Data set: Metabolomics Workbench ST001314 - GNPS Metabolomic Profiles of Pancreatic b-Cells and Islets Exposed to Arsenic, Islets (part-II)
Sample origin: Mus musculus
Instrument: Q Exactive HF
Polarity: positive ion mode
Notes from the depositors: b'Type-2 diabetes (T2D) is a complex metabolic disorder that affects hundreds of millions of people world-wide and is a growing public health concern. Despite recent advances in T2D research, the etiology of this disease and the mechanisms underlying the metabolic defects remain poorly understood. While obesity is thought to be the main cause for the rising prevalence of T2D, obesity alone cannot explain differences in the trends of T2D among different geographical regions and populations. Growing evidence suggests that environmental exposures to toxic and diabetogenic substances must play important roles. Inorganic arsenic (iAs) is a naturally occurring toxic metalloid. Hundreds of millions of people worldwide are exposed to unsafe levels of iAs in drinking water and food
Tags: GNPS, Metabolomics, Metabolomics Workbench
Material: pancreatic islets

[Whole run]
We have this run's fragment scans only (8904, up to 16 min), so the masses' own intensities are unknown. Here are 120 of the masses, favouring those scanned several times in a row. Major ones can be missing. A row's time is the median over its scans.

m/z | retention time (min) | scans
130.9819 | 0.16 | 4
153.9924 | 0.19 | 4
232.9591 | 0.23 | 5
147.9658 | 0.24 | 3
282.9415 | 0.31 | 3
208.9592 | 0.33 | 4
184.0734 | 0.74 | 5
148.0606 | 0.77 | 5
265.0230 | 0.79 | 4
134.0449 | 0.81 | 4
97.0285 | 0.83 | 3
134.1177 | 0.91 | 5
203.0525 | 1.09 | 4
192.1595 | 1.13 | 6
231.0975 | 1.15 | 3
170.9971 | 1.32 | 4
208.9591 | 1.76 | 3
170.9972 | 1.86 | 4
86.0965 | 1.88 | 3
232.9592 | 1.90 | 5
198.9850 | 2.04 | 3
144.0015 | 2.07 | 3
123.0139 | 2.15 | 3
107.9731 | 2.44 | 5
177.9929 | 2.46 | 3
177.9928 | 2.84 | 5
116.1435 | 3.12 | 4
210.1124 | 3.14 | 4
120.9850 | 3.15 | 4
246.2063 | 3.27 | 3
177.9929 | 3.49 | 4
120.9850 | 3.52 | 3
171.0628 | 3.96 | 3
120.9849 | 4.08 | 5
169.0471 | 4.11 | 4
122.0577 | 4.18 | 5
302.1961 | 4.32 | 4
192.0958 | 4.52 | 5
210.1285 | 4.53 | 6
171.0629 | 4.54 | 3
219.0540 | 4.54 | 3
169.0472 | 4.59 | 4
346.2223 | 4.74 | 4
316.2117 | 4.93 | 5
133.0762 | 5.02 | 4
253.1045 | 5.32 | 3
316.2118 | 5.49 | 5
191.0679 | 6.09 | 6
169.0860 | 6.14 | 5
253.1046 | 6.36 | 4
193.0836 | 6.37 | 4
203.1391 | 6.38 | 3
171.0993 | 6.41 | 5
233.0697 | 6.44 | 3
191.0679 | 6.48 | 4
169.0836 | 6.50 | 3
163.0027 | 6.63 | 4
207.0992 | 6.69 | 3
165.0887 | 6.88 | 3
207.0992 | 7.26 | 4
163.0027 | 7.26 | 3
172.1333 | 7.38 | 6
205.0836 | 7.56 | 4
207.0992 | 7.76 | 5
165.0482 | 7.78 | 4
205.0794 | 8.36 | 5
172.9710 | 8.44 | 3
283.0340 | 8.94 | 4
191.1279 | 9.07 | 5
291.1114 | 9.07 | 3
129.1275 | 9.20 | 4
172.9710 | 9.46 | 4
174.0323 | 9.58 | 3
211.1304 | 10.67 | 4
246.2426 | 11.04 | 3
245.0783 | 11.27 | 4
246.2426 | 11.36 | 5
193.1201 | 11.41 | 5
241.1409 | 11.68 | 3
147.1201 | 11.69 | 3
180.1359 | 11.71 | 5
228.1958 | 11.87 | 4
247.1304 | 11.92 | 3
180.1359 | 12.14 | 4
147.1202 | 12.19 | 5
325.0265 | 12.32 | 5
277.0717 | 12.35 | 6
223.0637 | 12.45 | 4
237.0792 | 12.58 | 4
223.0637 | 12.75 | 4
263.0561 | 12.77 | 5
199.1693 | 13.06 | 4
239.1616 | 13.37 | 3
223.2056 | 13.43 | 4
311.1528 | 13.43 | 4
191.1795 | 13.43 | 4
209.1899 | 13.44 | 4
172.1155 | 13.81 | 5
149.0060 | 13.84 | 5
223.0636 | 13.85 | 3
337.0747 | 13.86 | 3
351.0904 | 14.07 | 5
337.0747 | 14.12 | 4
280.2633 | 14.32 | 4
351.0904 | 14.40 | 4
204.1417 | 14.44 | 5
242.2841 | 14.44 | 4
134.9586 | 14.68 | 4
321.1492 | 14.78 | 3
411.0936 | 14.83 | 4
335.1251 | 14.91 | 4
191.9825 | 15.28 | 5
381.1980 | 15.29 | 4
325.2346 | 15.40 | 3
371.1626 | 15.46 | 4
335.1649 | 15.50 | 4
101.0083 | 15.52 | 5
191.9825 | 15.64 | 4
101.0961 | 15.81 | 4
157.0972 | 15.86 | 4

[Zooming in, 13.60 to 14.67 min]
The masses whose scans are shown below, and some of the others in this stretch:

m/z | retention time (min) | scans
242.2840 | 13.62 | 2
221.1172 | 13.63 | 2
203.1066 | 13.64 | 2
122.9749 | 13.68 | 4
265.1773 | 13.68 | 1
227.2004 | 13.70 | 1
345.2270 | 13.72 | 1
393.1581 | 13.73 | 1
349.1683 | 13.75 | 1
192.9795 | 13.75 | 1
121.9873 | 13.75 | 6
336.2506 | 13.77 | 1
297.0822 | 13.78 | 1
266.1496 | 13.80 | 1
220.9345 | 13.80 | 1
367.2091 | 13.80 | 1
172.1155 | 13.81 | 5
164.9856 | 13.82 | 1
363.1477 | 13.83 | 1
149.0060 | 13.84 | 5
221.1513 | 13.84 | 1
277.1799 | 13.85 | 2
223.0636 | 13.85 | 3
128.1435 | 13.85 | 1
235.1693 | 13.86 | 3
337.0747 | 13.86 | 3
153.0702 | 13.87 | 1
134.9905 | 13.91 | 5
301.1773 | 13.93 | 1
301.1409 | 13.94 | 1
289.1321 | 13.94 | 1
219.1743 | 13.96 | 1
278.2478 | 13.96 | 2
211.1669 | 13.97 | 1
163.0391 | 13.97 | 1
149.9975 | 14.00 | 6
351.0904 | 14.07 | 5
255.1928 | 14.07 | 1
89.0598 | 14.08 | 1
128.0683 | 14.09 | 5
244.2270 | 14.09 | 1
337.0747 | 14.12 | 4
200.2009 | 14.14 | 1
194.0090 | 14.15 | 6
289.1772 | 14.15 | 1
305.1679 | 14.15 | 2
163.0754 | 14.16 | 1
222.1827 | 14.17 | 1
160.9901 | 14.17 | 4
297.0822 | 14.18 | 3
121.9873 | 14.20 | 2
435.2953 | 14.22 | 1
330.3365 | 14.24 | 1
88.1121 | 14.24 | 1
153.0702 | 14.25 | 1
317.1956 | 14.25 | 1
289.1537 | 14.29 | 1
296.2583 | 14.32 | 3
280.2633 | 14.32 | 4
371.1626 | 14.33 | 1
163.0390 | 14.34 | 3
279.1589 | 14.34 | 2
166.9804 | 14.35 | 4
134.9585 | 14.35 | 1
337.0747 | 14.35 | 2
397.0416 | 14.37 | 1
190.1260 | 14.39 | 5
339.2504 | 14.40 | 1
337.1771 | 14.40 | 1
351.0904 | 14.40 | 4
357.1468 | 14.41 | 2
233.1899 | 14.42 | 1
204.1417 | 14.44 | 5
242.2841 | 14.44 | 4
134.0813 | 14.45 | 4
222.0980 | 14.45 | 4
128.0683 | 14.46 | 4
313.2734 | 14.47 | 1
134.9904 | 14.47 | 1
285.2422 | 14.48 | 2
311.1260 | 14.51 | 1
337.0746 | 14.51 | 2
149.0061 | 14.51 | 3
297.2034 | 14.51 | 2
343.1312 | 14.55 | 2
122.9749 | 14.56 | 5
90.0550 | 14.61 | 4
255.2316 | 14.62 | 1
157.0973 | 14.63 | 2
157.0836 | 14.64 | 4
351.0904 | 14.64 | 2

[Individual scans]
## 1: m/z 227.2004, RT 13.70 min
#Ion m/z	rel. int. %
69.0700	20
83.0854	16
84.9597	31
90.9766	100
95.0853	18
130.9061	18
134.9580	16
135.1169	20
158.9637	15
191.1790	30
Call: Composition C14H27O2+; not identified further. This scan alone may not settle the call. Much of the strong signal is not assigned to this ion.

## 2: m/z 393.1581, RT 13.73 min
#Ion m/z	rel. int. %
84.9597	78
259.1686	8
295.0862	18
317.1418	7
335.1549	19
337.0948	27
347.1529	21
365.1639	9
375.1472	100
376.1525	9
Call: Mass differences fit H2O to 375.1472, CH2O2 to 347.1529, C4H8 to 337.0948.

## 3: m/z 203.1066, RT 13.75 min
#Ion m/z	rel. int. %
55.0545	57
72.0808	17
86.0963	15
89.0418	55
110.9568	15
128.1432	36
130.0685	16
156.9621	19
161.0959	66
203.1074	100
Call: Mass differences fit C2H2O to 161.0959.

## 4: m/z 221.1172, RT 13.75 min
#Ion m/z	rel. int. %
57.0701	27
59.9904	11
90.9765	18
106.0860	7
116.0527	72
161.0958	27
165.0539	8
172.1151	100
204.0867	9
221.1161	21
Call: Composition C13H17O3+; not identified further. Possibly formed in the source. Much of the strong signal is not assigned to this ion.

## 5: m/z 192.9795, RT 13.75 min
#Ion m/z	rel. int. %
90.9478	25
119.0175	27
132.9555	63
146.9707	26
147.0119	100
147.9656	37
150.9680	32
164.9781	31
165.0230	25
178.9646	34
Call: Reads as inorganic or metal-containing ion.

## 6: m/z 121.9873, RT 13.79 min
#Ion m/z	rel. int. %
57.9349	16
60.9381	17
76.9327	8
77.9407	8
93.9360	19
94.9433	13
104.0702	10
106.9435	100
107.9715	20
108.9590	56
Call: Reads as inorganic or metal-containing ion.

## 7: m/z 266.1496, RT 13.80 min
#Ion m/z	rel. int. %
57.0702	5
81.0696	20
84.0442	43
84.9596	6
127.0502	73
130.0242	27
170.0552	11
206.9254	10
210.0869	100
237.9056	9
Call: Likely formula C13H19N3O3 ([M+H]+, ion C13H20N3O3+).
Assigned peaks: 210.0869 = C9H12N3O3+ loss of C4H8 | 170.0552 = C6H8N3O3+ loss of C7H12 | 130.0242 = C3H4N3O3+ loss of C10H16 | 127.0502 = C5H7N2O2+ loss of C8H13NO | 84.0442 = C4H6NO+ loss of C9H14N2O2 | 81.0696 = C6H9+ loss of C7H11N3O3 | 57.0702 = C4H9+
Candidates for C13H19N3O3 [M+H]+, with the chance of each: C=CCn1c(=O)n(CC=C)c(=O)n(C(C)(C)C)c1=O (in silico) (10%) | 1-butyl-3,5-bis(prop-2-enyl)-1,3,5-triazinane-2,4,6-trione, C=CCn1c(=O)n(CC=C)c(=O)n(CCCC)c1=O (4%) | not listed (86%)

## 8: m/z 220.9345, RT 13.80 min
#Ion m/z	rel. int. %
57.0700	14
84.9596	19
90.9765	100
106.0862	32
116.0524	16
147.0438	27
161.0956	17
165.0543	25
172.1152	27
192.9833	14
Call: No annotation.

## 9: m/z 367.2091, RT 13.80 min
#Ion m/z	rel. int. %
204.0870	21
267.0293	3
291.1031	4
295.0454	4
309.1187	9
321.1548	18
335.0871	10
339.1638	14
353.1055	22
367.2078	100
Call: Composition C18H32NaO6+; not identified further. This ion alone may not settle the call.

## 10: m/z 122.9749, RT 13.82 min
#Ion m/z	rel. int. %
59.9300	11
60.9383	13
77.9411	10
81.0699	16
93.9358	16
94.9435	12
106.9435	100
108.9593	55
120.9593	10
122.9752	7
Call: Reads as inorganic or metal-containing ion.

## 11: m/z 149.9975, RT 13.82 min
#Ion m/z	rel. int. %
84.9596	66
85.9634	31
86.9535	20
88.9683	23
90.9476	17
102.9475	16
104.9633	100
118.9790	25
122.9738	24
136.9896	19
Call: Reads as inorganic or metal-containing ion.

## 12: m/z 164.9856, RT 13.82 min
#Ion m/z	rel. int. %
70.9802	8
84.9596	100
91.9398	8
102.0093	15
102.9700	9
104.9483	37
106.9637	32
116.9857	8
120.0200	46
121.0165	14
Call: Reads as inorganic or metal-containing ion.

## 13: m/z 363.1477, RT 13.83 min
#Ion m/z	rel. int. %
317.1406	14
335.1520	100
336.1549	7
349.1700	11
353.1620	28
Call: Formula candidates: C16H27O7S+ 0.33. Mass differences fit CO to 335.1520.

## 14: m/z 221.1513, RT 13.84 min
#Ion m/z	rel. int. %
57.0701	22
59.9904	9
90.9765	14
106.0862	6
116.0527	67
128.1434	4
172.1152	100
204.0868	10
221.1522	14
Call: Ion formula probably C12H22NaO2+. The call may need more than this one scan. Much of the strong signal is not assigned to this ion.

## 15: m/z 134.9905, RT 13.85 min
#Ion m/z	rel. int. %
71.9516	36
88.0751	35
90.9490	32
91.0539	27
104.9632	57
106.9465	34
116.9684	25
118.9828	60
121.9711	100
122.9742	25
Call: Reads as inorganic or metal-containing ion.

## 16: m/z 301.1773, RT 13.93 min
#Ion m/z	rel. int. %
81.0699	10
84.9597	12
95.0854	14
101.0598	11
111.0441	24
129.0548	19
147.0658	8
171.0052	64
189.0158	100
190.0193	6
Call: Unassigned.

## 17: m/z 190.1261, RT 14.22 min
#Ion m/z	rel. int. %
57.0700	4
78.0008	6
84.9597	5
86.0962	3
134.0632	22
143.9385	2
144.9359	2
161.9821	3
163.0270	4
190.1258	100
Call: Ion formula probably C9H20NOS+.
Assigned peaks: 190.1258 = precursor | 134.0632 = C5H12NOS+ loss of C4H8 | 86.0962 = C5H12N+ loss of C4H8OS | 78.0008 = CH4NOS+ loss of C8H16 | 57.0700 = C4H9+ loss of C5H11NOS

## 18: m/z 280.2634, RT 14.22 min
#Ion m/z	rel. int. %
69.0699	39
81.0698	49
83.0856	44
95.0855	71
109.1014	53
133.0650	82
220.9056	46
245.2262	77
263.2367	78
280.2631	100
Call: Composition C18H34NO+; not identified further.
Assigned peaks: 280.2631 = precursor | 263.2367 = C18H31O+ loss of NH3 | 245.2262 = C18H29+ loss of H2O + NH3 | 109.1014 = C8H13+ loss of C10H21NO | 95.0855 = C7H11+ loss of C11H23NO | 83.0856 = C6H11+ loss of C12H23NO | 81.0698 = C6H9+ loss of C12H25NO | 69.0699 = C5H9+

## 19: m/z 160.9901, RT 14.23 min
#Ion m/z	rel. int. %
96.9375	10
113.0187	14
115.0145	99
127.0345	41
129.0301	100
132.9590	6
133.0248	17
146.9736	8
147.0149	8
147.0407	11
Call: Probably not a sample metabolite as such: magnesium adduct ion, MgC7H5OS+.

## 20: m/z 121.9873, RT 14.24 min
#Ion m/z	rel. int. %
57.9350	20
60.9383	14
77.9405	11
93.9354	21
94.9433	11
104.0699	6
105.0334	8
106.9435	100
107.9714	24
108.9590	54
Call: Reads as inorganic or metal-containing ion.

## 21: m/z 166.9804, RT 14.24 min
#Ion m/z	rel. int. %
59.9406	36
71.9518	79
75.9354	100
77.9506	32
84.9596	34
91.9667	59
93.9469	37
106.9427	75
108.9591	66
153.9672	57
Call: Reads as inorganic or metal-containing ion.

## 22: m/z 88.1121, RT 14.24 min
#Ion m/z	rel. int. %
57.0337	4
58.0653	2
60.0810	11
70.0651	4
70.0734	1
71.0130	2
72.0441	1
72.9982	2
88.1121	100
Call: Likely formula C5H13N ([M+H]+, ion C5H14N+).
Assigned peaks: 88.1121 = precursor | 60.0810 = C3H10N+ loss of C2H4 | 58.0653 = C3H8N+ loss of C2H6
Candidates for C5H13N [M+H]+, with the chance of each: N-ethylpropan-1-amine, CCCNCC (19%) | N,N-Diethylmethylamine, CCN(C)CC (10%) | N-ethylpropan-2-amine, CCNC(C)C (4%) | Isoamylamine, CC(C)CCN (4%) | Pentylamine, CCCCCN (4%) | not listed (59%)

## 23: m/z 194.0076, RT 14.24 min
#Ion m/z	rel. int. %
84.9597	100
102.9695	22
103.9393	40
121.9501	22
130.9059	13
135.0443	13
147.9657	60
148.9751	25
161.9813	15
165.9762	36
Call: Reads as inorganic or metal-containing ion.

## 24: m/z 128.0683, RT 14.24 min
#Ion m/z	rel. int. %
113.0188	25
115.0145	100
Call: Composition C4H11NNaO2+; not identified further. This ion alone may not settle the call. Much of the strong signal is not assigned to this ion.

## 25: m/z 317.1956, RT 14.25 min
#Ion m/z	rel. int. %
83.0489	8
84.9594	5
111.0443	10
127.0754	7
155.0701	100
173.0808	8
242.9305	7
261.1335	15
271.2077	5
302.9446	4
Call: Ion formula probably C16H29O6+.
Assigned peaks: 261.1335 = C12H21O6+ loss of C4H8 | 173.0808 = C8H13O4+ loss of C8H16O2 | 155.0701 = C8H11O3+ loss of C8H18O3 | 127.0754 = C7H11O2+ loss of C9H18O4 | 111.0443 = C6H7O2+ | 83.0489 = C5H7O+
Candidates for C16H30O7 [M+H-H2O]+, with the chance of each: 6-[2-[2-(2-butoxyethoxy)ethoxy]ethoxy]-6-oxohexanoic acid, CCCCOCCOCCOCCOC(=O)CCCCC(=O)O (18%) | CCCCOCCOCCOC(=O)CCCCC(=O)OCCO (in silico) (6%) | not listed (76%)

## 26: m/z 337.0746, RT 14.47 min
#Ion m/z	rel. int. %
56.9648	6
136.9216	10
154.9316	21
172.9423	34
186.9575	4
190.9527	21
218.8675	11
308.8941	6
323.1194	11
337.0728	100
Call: Unknown.

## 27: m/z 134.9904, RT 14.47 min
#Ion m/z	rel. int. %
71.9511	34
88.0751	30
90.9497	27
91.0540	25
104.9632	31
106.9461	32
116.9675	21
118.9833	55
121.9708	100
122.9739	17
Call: Reads as inorganic or metal-containing ion.

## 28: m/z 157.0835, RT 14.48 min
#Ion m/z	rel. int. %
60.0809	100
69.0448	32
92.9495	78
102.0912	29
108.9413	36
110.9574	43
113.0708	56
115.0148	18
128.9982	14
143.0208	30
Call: Ion formula probably C6H14NaO3+. The call may need more than this one scan.

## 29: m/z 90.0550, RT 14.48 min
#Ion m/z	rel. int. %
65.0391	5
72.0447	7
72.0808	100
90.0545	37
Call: Ion formula probably C3H8NO2+.

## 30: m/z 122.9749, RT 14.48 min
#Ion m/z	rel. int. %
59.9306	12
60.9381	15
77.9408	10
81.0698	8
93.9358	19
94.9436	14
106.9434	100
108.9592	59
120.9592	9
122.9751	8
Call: Reads as inorganic or metal-containing ion.

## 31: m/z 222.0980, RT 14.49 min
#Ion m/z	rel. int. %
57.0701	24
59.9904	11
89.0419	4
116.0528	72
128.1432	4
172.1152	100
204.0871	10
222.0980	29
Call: Tentatively hydroxy N,N-dibutylcarbamodithioate, CCCCN(CCCC)C(=S)SO (C9H19NOS2, [M+H]+). Likely class: Organonitrogen compounds.
Assigned peaks: 222.0980 = precursor | 204.0871 = C9H18NS2+ loss of H2O | 172.1152 = C9H18NS+ loss of H2OS | 128.1432 = C8H18N+ loss of CH2OS2 | 116.0528 = C5H10NS+ loss of C4H10OS | 89.0419 = C4H9S+ loss of C5H11NOS | 59.9904 = CH2NS+ loss of C8H18OS | 57.0701 = C4H9+ loss of C5H11NOS2
Candidates for C9H19NOS2 [M+H]+, with the chance of each: hydroxy N,N-dibutylcarbamodithioate, CCCCN(CCCC)C(=S)SO (60%) | not listed (40%)

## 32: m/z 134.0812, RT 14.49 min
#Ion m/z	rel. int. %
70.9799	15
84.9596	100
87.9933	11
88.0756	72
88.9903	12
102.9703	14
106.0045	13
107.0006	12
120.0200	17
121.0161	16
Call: Composition C5H12NO3+; not identified further. This scan alone may not settle the call. Much of the strong signal is not assigned to this ion.

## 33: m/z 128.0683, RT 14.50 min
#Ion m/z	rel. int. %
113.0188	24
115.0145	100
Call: Composition C4H11NNaO2+; not identified further. This ion alone may not settle the call. Much of the strong signal is not assigned to this ion.

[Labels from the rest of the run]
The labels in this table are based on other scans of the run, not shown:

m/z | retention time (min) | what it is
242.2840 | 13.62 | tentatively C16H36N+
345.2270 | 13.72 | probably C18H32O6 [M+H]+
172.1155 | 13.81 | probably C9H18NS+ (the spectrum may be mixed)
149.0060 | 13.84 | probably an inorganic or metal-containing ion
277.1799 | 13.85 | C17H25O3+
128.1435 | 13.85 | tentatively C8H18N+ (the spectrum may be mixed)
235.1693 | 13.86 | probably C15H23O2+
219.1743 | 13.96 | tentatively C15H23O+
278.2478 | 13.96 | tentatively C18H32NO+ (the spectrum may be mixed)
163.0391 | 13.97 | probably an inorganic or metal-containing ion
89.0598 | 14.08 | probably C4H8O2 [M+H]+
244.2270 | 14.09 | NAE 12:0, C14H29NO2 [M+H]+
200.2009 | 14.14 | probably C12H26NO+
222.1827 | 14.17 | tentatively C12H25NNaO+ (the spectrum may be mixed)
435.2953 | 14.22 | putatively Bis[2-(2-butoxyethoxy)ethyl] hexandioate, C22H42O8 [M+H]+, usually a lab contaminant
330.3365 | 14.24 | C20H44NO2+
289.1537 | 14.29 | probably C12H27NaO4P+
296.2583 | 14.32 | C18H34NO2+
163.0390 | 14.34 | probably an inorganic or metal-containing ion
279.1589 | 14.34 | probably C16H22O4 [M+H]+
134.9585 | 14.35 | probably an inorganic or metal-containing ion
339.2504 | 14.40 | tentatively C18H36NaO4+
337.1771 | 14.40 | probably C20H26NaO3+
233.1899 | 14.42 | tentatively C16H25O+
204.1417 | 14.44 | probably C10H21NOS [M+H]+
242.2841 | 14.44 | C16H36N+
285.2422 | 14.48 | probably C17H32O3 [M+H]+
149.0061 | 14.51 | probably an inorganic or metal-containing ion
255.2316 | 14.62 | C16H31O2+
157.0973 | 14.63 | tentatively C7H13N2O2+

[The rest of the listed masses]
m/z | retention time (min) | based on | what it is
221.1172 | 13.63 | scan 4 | probably C13H17O3+ (the spectrum may be mixed)
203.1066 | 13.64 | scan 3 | unassigned
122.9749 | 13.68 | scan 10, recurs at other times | probably an inorganic or metal-containing ion (perhaps background, or a peak's tail)
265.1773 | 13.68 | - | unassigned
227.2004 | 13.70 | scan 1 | probably C14H27O2+ (the spectrum may be mixed)
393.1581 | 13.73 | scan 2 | unassigned
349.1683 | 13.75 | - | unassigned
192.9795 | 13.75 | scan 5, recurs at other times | probably an inorganic or metal-containing ion (perhaps background, or a peak's tail)
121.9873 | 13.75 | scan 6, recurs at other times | probably an inorganic or metal-containing ion (perhaps background, or a peak's tail)
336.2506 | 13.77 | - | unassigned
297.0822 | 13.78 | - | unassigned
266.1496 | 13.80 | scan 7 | probably C13H19N3O3 [M+H]+
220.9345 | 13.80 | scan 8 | unassigned
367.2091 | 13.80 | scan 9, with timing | probably [M+Na]+ of the molecule that gives 345.2270 (C18H32O6)
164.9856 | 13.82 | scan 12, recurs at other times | probably an inorganic or metal-containing ion (perhaps background, or a peak's tail)
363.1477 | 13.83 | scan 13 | unassigned
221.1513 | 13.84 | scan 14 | tentatively C12H22NaO2+ (the spectrum may be mixed)
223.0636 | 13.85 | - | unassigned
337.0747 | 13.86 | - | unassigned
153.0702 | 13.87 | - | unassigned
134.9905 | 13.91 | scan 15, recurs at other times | probably an inorganic or metal-containing ion (perhaps background, or a peak's tail)
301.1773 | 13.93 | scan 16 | unassigned
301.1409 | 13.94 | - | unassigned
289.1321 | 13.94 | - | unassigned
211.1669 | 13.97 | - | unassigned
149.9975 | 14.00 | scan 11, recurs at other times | probably an inorganic or metal-containing ion (perhaps background, or a peak's tail)
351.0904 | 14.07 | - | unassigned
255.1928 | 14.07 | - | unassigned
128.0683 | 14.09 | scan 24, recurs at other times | probably C4H11NNaO2+ (the spectrum may be mixed) (perhaps background, or a peak's tail)
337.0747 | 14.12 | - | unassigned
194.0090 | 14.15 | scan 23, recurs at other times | probably an inorganic or metal-containing ion (perhaps background, or a peak's tail)
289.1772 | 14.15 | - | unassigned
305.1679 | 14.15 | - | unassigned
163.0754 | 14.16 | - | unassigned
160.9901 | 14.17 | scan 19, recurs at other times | probably a magnesium adduct ion (perhaps background, or a peak's tail)
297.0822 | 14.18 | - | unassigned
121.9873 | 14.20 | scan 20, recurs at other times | probably an inorganic or metal-containing ion (perhaps background, or a peak's tail)
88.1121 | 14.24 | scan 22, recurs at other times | probably C5H13N [M+H]+ (perhaps background, or a peak's tail)
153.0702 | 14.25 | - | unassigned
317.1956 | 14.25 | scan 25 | tentatively C16H29O6+
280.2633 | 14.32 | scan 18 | C18H34NO+
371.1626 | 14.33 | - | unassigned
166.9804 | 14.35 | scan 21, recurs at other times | probably an inorganic or metal-containing ion (perhaps background, or a peak's tail)
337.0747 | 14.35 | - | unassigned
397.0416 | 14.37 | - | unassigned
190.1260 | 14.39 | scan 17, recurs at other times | tentatively C9H20NOS+ (perhaps background, or a peak's tail)
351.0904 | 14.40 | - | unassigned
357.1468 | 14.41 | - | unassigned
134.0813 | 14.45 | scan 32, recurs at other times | probably C5H12NO3+ (the spectrum may be mixed) (perhaps background, or a peak's tail)
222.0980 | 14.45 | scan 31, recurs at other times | tentatively hydroxy N,N-dibutylcarbamodithioate, C9H19NOS2 [M+H]+, usually a lab contaminant (perhaps background, or a peak's tail)
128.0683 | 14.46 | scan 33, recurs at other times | probably C4H11NNaO2+ (the spectrum may be mixed) (perhaps background, or a peak's tail)
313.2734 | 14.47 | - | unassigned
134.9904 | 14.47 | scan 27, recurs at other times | probably an inorganic or metal-containing ion (perhaps background, or a peak's tail)
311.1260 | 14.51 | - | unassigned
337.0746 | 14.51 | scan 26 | unassigned
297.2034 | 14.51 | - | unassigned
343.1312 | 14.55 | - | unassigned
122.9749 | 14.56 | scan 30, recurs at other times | probably an inorganic or metal-containing ion (perhaps background, or a peak's tail)
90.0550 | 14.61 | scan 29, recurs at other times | tentatively C3H8NO2+ (perhaps background, or a peak's tail)
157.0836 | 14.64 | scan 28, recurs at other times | tentatively C6H14NaO3+ (perhaps background, or a peak's tail)
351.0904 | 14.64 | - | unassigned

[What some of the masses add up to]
- At 13.72 min, 2 masses probably come from one molecule, C18H32O6: 345.2270 [M+H]+ and 367.2091 [M+Na]+.